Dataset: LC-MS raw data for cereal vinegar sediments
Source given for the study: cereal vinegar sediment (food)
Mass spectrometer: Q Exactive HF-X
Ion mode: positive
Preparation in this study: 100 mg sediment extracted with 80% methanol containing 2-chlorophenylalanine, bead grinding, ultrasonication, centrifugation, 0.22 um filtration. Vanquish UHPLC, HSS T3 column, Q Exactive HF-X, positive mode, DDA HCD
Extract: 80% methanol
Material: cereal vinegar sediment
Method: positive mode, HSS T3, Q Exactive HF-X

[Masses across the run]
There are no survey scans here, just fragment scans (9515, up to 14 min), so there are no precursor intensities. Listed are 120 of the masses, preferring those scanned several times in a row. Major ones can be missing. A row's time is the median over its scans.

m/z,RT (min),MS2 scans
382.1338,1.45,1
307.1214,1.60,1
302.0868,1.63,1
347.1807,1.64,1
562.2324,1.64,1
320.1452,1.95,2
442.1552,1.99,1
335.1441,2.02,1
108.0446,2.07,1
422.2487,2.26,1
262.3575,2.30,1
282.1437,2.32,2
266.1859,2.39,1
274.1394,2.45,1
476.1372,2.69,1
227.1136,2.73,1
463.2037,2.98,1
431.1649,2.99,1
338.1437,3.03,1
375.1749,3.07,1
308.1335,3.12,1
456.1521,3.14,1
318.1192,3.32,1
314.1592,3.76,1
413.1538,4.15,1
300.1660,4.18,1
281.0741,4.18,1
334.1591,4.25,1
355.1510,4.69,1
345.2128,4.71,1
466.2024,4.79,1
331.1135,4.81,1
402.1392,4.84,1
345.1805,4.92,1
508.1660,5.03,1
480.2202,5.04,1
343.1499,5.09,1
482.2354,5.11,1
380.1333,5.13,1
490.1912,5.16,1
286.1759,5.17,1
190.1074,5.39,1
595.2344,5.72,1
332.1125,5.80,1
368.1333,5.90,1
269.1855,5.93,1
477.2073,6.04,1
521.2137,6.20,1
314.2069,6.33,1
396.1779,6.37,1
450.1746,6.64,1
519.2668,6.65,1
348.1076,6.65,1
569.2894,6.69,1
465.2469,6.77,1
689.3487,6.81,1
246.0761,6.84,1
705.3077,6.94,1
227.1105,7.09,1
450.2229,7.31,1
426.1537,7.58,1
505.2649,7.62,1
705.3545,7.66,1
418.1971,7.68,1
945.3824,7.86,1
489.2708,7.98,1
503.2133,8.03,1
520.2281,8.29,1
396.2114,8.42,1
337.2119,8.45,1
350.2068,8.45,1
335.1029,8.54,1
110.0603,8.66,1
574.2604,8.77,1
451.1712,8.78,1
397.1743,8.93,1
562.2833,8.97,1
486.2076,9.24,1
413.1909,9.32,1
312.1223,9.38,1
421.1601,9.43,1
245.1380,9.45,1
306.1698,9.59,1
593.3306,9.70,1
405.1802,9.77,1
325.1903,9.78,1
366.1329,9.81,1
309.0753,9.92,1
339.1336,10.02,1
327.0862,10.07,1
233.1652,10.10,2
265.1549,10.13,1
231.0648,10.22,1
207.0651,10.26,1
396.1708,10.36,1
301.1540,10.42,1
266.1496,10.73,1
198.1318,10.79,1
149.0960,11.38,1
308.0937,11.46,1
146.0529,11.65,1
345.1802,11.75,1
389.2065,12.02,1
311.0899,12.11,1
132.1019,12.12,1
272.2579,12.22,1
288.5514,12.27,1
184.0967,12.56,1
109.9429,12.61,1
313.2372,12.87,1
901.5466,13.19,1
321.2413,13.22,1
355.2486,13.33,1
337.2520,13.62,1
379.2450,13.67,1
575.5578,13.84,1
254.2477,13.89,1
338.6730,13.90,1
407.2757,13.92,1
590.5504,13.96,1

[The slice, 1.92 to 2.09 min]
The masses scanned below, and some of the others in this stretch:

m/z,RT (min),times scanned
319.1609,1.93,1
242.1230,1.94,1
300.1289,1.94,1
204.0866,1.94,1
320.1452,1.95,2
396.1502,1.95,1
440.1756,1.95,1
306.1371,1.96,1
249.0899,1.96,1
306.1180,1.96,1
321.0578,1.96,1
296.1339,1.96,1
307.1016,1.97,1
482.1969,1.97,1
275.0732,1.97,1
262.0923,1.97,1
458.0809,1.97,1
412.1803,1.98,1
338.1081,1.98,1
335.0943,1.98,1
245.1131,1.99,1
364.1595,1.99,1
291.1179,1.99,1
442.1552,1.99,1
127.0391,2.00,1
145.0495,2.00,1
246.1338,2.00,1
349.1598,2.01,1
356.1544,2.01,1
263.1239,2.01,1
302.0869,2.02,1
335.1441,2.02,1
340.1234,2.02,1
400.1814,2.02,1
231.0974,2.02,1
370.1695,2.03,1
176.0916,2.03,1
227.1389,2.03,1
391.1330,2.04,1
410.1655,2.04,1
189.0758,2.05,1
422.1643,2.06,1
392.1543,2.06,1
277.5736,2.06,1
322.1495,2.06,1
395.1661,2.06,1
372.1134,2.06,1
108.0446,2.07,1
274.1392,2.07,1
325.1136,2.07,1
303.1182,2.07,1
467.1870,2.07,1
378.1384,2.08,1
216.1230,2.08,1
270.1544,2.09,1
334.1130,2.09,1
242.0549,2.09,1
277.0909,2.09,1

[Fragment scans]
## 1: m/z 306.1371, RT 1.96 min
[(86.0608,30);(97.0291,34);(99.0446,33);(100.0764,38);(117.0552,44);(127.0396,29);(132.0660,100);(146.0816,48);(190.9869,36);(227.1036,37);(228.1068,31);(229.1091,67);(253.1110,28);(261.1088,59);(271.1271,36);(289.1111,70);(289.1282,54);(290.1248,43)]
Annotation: Tentatively Deoxyfructosazine, OCC(O)C(O)Cc1cnc(C(O)C(O)C(O)CO)cn1 or a related isomer (C12H20N2O7, [M+H]+). Class: Diazines. What was isolated is the M+1 isotope of that ion.

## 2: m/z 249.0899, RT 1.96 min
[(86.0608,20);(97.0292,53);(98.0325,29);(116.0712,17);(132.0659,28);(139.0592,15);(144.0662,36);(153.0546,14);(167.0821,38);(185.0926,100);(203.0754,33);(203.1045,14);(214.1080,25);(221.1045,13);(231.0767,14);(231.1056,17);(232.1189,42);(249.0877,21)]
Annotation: Small ions: 144.0662 C6H10NO3+, 132.0659 C5H10NO3+, 116.0712 C5H10NO2+, 97.0292 C5H5O2+, 86.0608 C4H8NO+.

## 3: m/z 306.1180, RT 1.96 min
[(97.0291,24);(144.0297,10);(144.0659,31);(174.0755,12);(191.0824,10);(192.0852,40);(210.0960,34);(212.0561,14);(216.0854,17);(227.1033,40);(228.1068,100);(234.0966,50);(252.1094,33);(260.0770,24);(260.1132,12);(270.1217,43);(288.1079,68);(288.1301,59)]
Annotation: Best ion formula, uncertain: C12H20NO8+. Another ion of the same compound would help confirm this.

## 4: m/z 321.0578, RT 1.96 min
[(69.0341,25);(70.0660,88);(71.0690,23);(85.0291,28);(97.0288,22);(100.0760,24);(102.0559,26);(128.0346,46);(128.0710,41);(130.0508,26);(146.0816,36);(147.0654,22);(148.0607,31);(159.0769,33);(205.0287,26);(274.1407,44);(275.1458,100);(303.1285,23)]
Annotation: Small ions: 159.0769 C6H11N2O3+, 130.0508 C5H8NO3+, 128.0346 C5H6NO3+, 102.0559 C4H8NO2+, 100.0760 C5H10NO+, 97.0288 C5H5O2+, 85.0291 C4H5O2+, 70.0660 C4H8N+, 69.0341 C4H5O+. Possible markers: 70.0660 (proline immonium).

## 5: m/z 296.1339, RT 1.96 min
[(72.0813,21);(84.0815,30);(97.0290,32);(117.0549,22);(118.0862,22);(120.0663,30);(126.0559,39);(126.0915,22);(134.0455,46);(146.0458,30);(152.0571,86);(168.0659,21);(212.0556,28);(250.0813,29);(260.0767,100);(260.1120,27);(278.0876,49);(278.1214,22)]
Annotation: Best ion formula, uncertain: C11H22NO8+.
Assigned peaks: 72.0813 C4H10N+ | 84.0815 C5H10N+ | 97.0290 C5H5O2+ | 117.0549 C5H9O3+ | 118.0862 C5H12NO2+ | 120.0663 C4H10NO3+ | 126.0559 C6H8NO2+ | 126.0915 C7H12NO+ | 134.0455 C4H8NO4+ | 146.0458 C5H8NO4+ | 168.0659 C8H10NO3+ | 212.0556 C9H10NO5+

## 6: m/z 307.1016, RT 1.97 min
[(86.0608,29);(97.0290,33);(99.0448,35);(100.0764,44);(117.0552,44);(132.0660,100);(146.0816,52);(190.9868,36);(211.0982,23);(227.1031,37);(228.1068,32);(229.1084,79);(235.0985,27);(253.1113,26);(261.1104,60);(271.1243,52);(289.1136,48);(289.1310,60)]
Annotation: Small ions: 146.0816 C6H12NO3+, 132.0660 C5H10NO3+, 117.0552 C5H9O3+, 100.0764 C5H10NO+, 99.0448 C5H7O2+, 97.0290 C5H5O2+, 86.0608 C4H8NO+.

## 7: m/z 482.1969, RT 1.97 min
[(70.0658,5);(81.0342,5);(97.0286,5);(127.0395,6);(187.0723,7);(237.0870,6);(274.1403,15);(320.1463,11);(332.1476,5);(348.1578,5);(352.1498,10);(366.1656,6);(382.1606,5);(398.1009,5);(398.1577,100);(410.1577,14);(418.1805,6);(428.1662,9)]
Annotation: Precursor loses C6H10O5 to 320.1463. Small ions: 127.0395 C6H7O3+, 97.0286 C5H5O2+.

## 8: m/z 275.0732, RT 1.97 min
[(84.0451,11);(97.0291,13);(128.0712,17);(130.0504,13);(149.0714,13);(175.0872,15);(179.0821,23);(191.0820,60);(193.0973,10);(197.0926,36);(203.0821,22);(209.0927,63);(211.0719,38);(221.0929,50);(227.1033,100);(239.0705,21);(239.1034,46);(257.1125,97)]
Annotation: Probably not a sample metabolite as such: calcium adduct ion, CaC9H19N2O3S+.

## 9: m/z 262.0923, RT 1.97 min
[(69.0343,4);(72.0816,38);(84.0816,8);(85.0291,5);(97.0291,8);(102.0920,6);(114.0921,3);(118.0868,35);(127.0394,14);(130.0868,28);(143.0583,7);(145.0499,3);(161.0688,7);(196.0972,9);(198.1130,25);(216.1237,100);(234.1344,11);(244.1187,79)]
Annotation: Small ions: 130.0868 C6H12NO2+, 127.0394 C6H7O3+, 118.0868 C5H12NO2+, 102.0920 C5H12NO+, 97.0291 C5H5O2+, 84.0816 C5H10N+, 72.0816 C4H10N+.

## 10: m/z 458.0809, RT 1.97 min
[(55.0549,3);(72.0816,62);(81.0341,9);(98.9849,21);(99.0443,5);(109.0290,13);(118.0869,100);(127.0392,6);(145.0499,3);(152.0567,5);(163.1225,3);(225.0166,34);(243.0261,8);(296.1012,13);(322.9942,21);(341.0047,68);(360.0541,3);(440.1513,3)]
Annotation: Tentative formulas, best first: C13H21N3O13P+ 0.14. Small ions: 127.0392 C6H7O3+, 118.0869 C5H12NO2+, 109.0290 C6H5O2+, 99.0443 C5H7O2+, 81.0341 C5H5O+, 72.0816 C4H10N+.

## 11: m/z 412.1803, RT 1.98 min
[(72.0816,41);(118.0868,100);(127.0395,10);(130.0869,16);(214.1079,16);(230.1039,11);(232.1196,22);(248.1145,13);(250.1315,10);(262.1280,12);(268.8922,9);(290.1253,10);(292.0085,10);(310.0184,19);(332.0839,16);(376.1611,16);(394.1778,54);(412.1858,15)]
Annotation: C16H30NO11+; most likely C16H29NO11 as [M+H]+. No structure assigned.
Assigned peaks: 72.0816 C4H10N+ | 118.0868 C5H12NO2+ | 127.0395 C6H7O3+ | 130.0869 C6H12NO2+ | 214.1079 C10H16NO4+ | 230.1039 C10H16NO5+ | 232.1196 C10H18NO5+ | 248.1145 C10H18NO6+ | 290.1253 C12H20NO7+ | 376.1611 C16H26NO9+ | 412.1858 precursor

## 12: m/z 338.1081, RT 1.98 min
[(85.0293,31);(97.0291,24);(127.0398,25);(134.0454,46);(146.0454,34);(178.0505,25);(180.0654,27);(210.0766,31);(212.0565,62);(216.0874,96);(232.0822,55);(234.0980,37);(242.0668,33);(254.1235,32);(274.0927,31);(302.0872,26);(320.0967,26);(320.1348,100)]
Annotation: C12H20NO10+; most likely C12H19NO10 as [M+H]+. No structure assigned. Class: Carboxylic acids and derivatives.
Assigned peaks: 85.0293 C4H5O2+ | 97.0291 C5H5O2+ | 127.0398 C6H7O3+ | 134.0454 C4H8NO4+ | 146.0454 C5H8NO4+ | 178.0505 C9H8NO3+ | 180.0654 C9H10NO3+ | 210.0766 C10H12NO4+ | 212.0565 C9H10NO5+ | 216.0874 C9H14NO5+ | 232.0822 C9H14NO6+ | 234.0980 C9H16NO6+ | 242.0668 C10H12NO6+ | 274.0927 C11H16NO7+

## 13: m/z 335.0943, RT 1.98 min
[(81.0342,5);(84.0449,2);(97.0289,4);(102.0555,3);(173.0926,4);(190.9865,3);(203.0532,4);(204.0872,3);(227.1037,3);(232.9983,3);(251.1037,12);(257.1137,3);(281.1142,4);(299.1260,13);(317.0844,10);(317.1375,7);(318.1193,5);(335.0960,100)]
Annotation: Probably not a sample metabolite as such: calcium adduct ion, CaC11H23N2O5S+.

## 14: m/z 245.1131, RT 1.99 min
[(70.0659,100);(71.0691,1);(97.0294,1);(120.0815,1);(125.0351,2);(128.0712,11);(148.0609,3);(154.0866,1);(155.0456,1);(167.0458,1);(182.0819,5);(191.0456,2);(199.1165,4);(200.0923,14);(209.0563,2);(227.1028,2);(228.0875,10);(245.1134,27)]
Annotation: Tentatively Prolylglutamic acid, O=C(O)CCC(NC(=O)C1CCCN1)C(=O)O or a related isomer (C10H16N2O5, [M+H]+). Class: Carboxylic acids and derivatives.
Possible structures for C10H16N2O5 [M+H]+ (probability): Prolylglutamic acid, O=C(O)CCC(NC(=O)C1CCCN1)C(=O)O (0.27) | something else (0.73)
Assigned peaks: 70.0659 C4H8N+ | 128.0712 C6H10NO2+ | 182.0819 C9H12NO3+ | 200.0923 C9H14NO4+ | 228.0875 C10H14NO5+ | 245.1134 precursor

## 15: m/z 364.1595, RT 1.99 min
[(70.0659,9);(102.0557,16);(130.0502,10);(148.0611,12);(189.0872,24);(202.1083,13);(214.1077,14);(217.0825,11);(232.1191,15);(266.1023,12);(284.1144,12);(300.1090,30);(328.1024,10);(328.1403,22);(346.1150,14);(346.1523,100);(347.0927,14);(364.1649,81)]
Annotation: Precursor loses 2 H2O to 328.1403, C5H8O4 to 232.1191, C6H10O5 to 202.1083. Small ions: 148.0611 C5H10NO4+, 130.0502 C5H8NO3+, 102.0557 C4H8NO2+, 70.0659 C4H8N+.

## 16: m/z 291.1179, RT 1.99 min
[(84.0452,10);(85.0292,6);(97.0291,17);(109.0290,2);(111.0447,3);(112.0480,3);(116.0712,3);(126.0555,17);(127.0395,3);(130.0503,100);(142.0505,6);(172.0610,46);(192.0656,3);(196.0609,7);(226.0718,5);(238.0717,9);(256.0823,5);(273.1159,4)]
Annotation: Small ions: 142.0505 C6H8NO3+, 130.0503 C5H8NO3+, 126.0555 C6H8NO2+, 97.0291 C5H5O2+, 85.0292 C4H5O2+, 84.0452 C4H6NO+.

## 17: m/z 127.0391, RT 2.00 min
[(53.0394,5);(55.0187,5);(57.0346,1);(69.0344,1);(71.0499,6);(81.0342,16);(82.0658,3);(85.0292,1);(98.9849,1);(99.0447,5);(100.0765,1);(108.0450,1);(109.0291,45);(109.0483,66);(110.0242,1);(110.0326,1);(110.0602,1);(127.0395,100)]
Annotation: Composition C6H7O3+; not identified further.

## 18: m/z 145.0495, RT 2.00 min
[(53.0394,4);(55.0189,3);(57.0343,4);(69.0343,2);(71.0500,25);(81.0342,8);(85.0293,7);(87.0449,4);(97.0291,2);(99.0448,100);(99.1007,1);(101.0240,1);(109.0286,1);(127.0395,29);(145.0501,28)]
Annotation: Composition C6H9O4+; not identified further.
Assigned peaks: 71.0500 C4H7O+ | 81.0342 C5H5O+ | 85.0293 C4H5O2+ | 99.0448 C5H7O2+ | 127.0395 C6H7O3+ | 145.0501 precursor

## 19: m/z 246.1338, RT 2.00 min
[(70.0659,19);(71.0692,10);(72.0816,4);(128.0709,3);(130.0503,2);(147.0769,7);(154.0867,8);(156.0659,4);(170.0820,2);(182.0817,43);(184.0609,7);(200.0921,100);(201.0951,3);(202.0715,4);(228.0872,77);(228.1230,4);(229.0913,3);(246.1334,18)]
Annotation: C11H20NO5+; most likely C11H19NO5 as [M+H]+. No structure assigned.
Assigned peaks: 70.0659 C4H8N+ | 72.0816 C4H10N+ | 154.0867 C8H12NO2+ | 156.0659 C7H10NO3+ | 182.0817 C9H12NO3+ | 184.0609 C8H10NO4+ | 200.0921 C9H14NO4+ | 246.1334 precursor

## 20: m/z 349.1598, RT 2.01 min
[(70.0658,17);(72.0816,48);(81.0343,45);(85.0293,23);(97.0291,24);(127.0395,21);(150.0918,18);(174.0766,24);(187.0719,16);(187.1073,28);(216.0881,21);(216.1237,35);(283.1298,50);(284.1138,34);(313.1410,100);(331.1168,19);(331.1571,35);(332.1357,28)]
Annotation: Best ion formula, uncertain: C14H25N2O8+. Another ion of the same compound would help confirm this.
Assigned peaks: 70.0658 C4H8N+ | 72.0816 C4H10N+ | 81.0343 C5H5O+ | 85.0293 C4H5O2+ | 97.0291 C5H5O2+ | 127.0395 C6H7O3+ | 150.0918 C9H12NO+ | 174.0766 C7H12NO4+ | 187.0719 C7H11N2O4+ | 216.0881 C9H14NO5+ | 216.1237 C10H18NO4+ | 283.1298 C13H19N2O5+ | 284.1138 C13H18NO6+ | 313.1410 C14H21N2O6+ | 332.1357 C14H22NO8+

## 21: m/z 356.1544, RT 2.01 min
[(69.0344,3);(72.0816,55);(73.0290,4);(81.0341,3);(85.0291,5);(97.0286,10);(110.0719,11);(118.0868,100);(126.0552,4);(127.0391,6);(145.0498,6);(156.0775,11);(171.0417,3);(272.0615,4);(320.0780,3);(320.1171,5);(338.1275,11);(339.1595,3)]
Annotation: Small ions: 156.0775 C6H10N3O2+, 127.0391 C6H7O3+, 118.0868 C5H12NO2+, 110.0719 C5H8N3+, 97.0286 C5H5O2+, 85.0291 C4H5O2+, 72.0816 C4H10N+.

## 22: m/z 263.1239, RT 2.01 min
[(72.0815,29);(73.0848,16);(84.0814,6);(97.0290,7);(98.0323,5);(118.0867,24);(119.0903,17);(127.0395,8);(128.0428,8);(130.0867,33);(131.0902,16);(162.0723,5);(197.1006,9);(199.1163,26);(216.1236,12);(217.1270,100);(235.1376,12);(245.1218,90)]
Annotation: Small ions: 130.0867 C6H12NO2+, 127.0395 C6H7O3+, 118.0867 C5H12NO2+, 97.0290 C5H5O2+, 84.0814 C5H10N+, 72.0815 C4H10N+.

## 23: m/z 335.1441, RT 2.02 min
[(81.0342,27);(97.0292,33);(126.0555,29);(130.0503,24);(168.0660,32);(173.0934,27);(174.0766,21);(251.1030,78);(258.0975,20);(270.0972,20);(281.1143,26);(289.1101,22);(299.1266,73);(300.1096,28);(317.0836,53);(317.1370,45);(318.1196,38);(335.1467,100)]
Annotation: C13H23N2O8+; most likely C13H22N2O8 as [M+H]+. No structure assigned.
Possible structures for C13H22N2O8 [M+H]+ (probability): 5,7-Di-N-acetyl-legionaminic acid, CC(=O)NC(C(C)O)C1OC(O)(C(=O)O)CC(O)C1NC(C)=O (0.38) | 5,7-diacetamido-4,6,8-trihydroxy-2-oxononanoic acid, CC(=O)NC(C(C)O)C(O)C(NC(C)=O)C(O)CC(=O)C(=O)O (0.07) | CC(=O)NC1C(OC2CNC(C(=O)O)C2)OC(CO)C(O)C1O (0.03) | something else (0.52)
Assigned peaks: 81.0342 C5H5O+ | 97.0292 C5H5O2+ | 126.0555 C6H8NO2+ | 130.0503 C5H8NO3+ | 168.0660 C8H10NO3+ | 173.0934 C7H13N2O3+ | 174.0766 C7H12NO4+ | 251.1030 C12H15N2O4+ | 258.0975 C11H16NO6+ | 281.1143 C13H17N2O5+ | 300.1096 C13H18NO7+ | 318.1196 C13H20NO8+ | 335.1467 precursor

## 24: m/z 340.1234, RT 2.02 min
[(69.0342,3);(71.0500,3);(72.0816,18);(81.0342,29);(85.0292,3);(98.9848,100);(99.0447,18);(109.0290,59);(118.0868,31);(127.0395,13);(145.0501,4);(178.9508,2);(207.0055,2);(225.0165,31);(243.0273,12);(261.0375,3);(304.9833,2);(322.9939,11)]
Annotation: Small ions: 127.0395 C6H7O3+, 118.0868 C5H12NO2+, 109.0290 C6H5O2+, 99.0447 C5H7O2+, 81.0342 C5H5O+, 72.0816 C4H10N+.

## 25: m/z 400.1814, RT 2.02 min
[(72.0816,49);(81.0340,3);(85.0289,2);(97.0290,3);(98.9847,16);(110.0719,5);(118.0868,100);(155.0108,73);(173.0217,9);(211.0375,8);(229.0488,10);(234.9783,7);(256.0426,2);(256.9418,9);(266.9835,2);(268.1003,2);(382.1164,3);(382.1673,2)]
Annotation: Small ions: 118.0868 C5H12NO2+, 110.0719 C5H8N3+, 72.0816 C4H10N+.

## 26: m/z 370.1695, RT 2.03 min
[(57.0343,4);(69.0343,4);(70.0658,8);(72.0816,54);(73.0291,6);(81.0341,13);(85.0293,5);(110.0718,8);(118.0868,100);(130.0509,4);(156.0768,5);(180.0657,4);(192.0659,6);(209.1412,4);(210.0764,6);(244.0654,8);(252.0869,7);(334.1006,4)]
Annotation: Tentative formulas, best first: C14H28NO10+ 0.22. Small ions: 118.0868 C5H12NO2+, 110.0718 C5H8N3+, 81.0341 C5H5O+, 73.0291 C3H5O2+, 72.0816 C4H10N+, 70.0658 C4H8N+.

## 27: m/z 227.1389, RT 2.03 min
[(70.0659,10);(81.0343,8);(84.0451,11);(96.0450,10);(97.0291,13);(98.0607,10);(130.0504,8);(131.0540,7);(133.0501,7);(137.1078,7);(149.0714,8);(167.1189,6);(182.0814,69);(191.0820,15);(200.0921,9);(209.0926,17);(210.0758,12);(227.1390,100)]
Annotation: Best ion formula, uncertain: C11H19N2O3+.
Assigned peaks: 70.0659 C4H8N+ | 81.0343 C5H5O+ | 84.0451 C4H6NO+ | 96.0450 C5H6NO+ | 97.0291 C5H5O2+ | 98.0607 C5H8NO+ | 130.0504 C5H8NO3+ | 137.1078 C8H13N2+ | 149.0714 C8H9N2O+ | 167.1189 C9H15N2O+ | 182.0814 C9H12NO3+ | 227.1390 precursor

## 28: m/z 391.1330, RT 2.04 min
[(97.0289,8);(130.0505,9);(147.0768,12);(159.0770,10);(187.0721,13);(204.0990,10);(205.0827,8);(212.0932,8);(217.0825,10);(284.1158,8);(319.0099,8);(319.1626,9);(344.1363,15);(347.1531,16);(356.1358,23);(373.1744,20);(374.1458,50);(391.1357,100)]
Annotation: Small ions: 159.0770 C6H11N2O3+, 147.0768 C5H11N2O3+, 130.0505 C5H8NO3+, 97.0289 C5H5O2+.

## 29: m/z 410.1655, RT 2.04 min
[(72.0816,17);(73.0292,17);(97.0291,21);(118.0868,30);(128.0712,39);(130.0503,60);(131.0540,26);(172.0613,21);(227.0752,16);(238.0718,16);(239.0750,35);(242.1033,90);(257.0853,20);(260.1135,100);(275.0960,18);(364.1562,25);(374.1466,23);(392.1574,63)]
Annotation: C16H28NO11+; most likely C16H27NO11 as [M+H]+. No structure assigned.
Assigned peaks: 72.0816 C4H10N+ | 73.0292 C3H5O2+ | 97.0291 C5H5O2+ | 118.0868 C5H12NO2+ | 128.0712 C6H10NO2+ | 130.0503 C5H8NO3+ | 172.0613 C7H10NO4+ | 242.1033 C11H16NO5+ | 260.1135 C11H18NO6+ | 374.1466 C16H24NO9+ | 392.1574 C16H26NO10+

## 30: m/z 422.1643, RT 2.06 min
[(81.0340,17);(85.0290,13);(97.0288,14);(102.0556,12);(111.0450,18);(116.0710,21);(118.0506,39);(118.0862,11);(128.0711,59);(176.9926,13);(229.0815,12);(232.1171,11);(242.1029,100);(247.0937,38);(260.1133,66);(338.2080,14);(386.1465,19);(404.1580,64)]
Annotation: Precursor loses C6H10O5 to 260.1133, C6H12O6 to 242.1029. Small ions: 128.0711 C6H10NO2+, 118.0506 C4H8NO3+, 116.0710 C5H10NO2+, 111.0450 C6H7O2+, 102.0556 C4H8NO2+, 97.0288 C5H5O2+, 85.0290 C4H5O2+, 81.0340 C5H5O+.

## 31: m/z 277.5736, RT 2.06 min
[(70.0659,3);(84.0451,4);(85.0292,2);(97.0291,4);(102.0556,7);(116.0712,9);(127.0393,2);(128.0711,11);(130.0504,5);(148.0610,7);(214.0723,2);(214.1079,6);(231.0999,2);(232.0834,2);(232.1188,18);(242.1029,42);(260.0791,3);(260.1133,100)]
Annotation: Not annotated.

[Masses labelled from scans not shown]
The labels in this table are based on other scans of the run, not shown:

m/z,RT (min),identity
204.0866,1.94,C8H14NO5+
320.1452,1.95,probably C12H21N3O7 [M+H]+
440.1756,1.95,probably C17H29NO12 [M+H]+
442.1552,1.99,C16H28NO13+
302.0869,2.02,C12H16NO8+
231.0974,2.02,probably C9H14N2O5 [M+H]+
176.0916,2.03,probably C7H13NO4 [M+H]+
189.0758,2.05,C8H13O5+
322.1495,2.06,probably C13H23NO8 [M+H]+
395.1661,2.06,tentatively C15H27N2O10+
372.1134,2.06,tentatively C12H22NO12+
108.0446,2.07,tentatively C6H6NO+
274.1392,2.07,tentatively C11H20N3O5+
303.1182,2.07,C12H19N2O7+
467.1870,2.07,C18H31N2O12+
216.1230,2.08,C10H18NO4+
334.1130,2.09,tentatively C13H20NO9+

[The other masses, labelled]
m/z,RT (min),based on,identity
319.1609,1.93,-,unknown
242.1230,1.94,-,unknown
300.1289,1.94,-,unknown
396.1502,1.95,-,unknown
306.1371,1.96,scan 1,perhaps an isotope peak of C12H21N2O7+
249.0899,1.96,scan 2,unknown
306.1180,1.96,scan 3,tentatively C12H20NO8+
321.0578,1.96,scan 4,unknown
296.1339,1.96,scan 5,tentatively C11H22NO8+
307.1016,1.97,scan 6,unknown
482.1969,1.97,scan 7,unknown
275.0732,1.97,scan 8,probably a calcium adduct ion
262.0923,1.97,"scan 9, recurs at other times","unknown (perhaps background, or a peak's tail)"
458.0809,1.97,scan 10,unknown
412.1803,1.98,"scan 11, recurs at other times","probably C16H29NO11 [M+H]+ (perhaps background, or a peak's tail)"
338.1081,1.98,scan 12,probably C12H19NO10 [M+H]+
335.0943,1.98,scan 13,probably a calcium adduct ion
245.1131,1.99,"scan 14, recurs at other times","tentatively Prolylglutamic acid or an isomer, C10H16N2O5 [M+H]+ (perhaps background, or a peak's tail)"
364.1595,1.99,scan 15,unknown
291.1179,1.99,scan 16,unknown
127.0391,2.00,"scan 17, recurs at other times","probably C6H7O3+ (perhaps background, or a peak's tail)"
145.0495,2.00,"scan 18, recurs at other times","C6H9O4+ (perhaps background, or a peak's tail)"
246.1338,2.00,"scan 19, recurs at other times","probably C11H19NO5 [M+H]+ (perhaps background, or a peak's tail)"
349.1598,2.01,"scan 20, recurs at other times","tentatively C14H25N2O8+ (perhaps background, or a peak's tail)"
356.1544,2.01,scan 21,unknown
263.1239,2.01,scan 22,unknown
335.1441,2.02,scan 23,probably C13H22N2O8 [M+H]+
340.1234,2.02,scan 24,unknown
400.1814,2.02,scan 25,unknown
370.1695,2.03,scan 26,unknown
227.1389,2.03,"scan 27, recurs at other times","tentatively C11H19N2O3+ (perhaps background, or a peak's tail)"
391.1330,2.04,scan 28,unknown
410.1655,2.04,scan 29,probably C16H27NO11 [M+H]+
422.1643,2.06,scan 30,unknown
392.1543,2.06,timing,probably [M+H-H2O]+ of the molecule that gives 410.1655 (C16H27NO11)
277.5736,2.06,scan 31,unknown
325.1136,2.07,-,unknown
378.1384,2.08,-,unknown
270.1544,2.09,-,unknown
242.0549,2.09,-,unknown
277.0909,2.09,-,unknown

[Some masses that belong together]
- At 2.04 min, 2 masses probably come from one molecule, C16H27NO11: 410.1655 [M+H]+ and 392.1543 [M+H-H2O]+.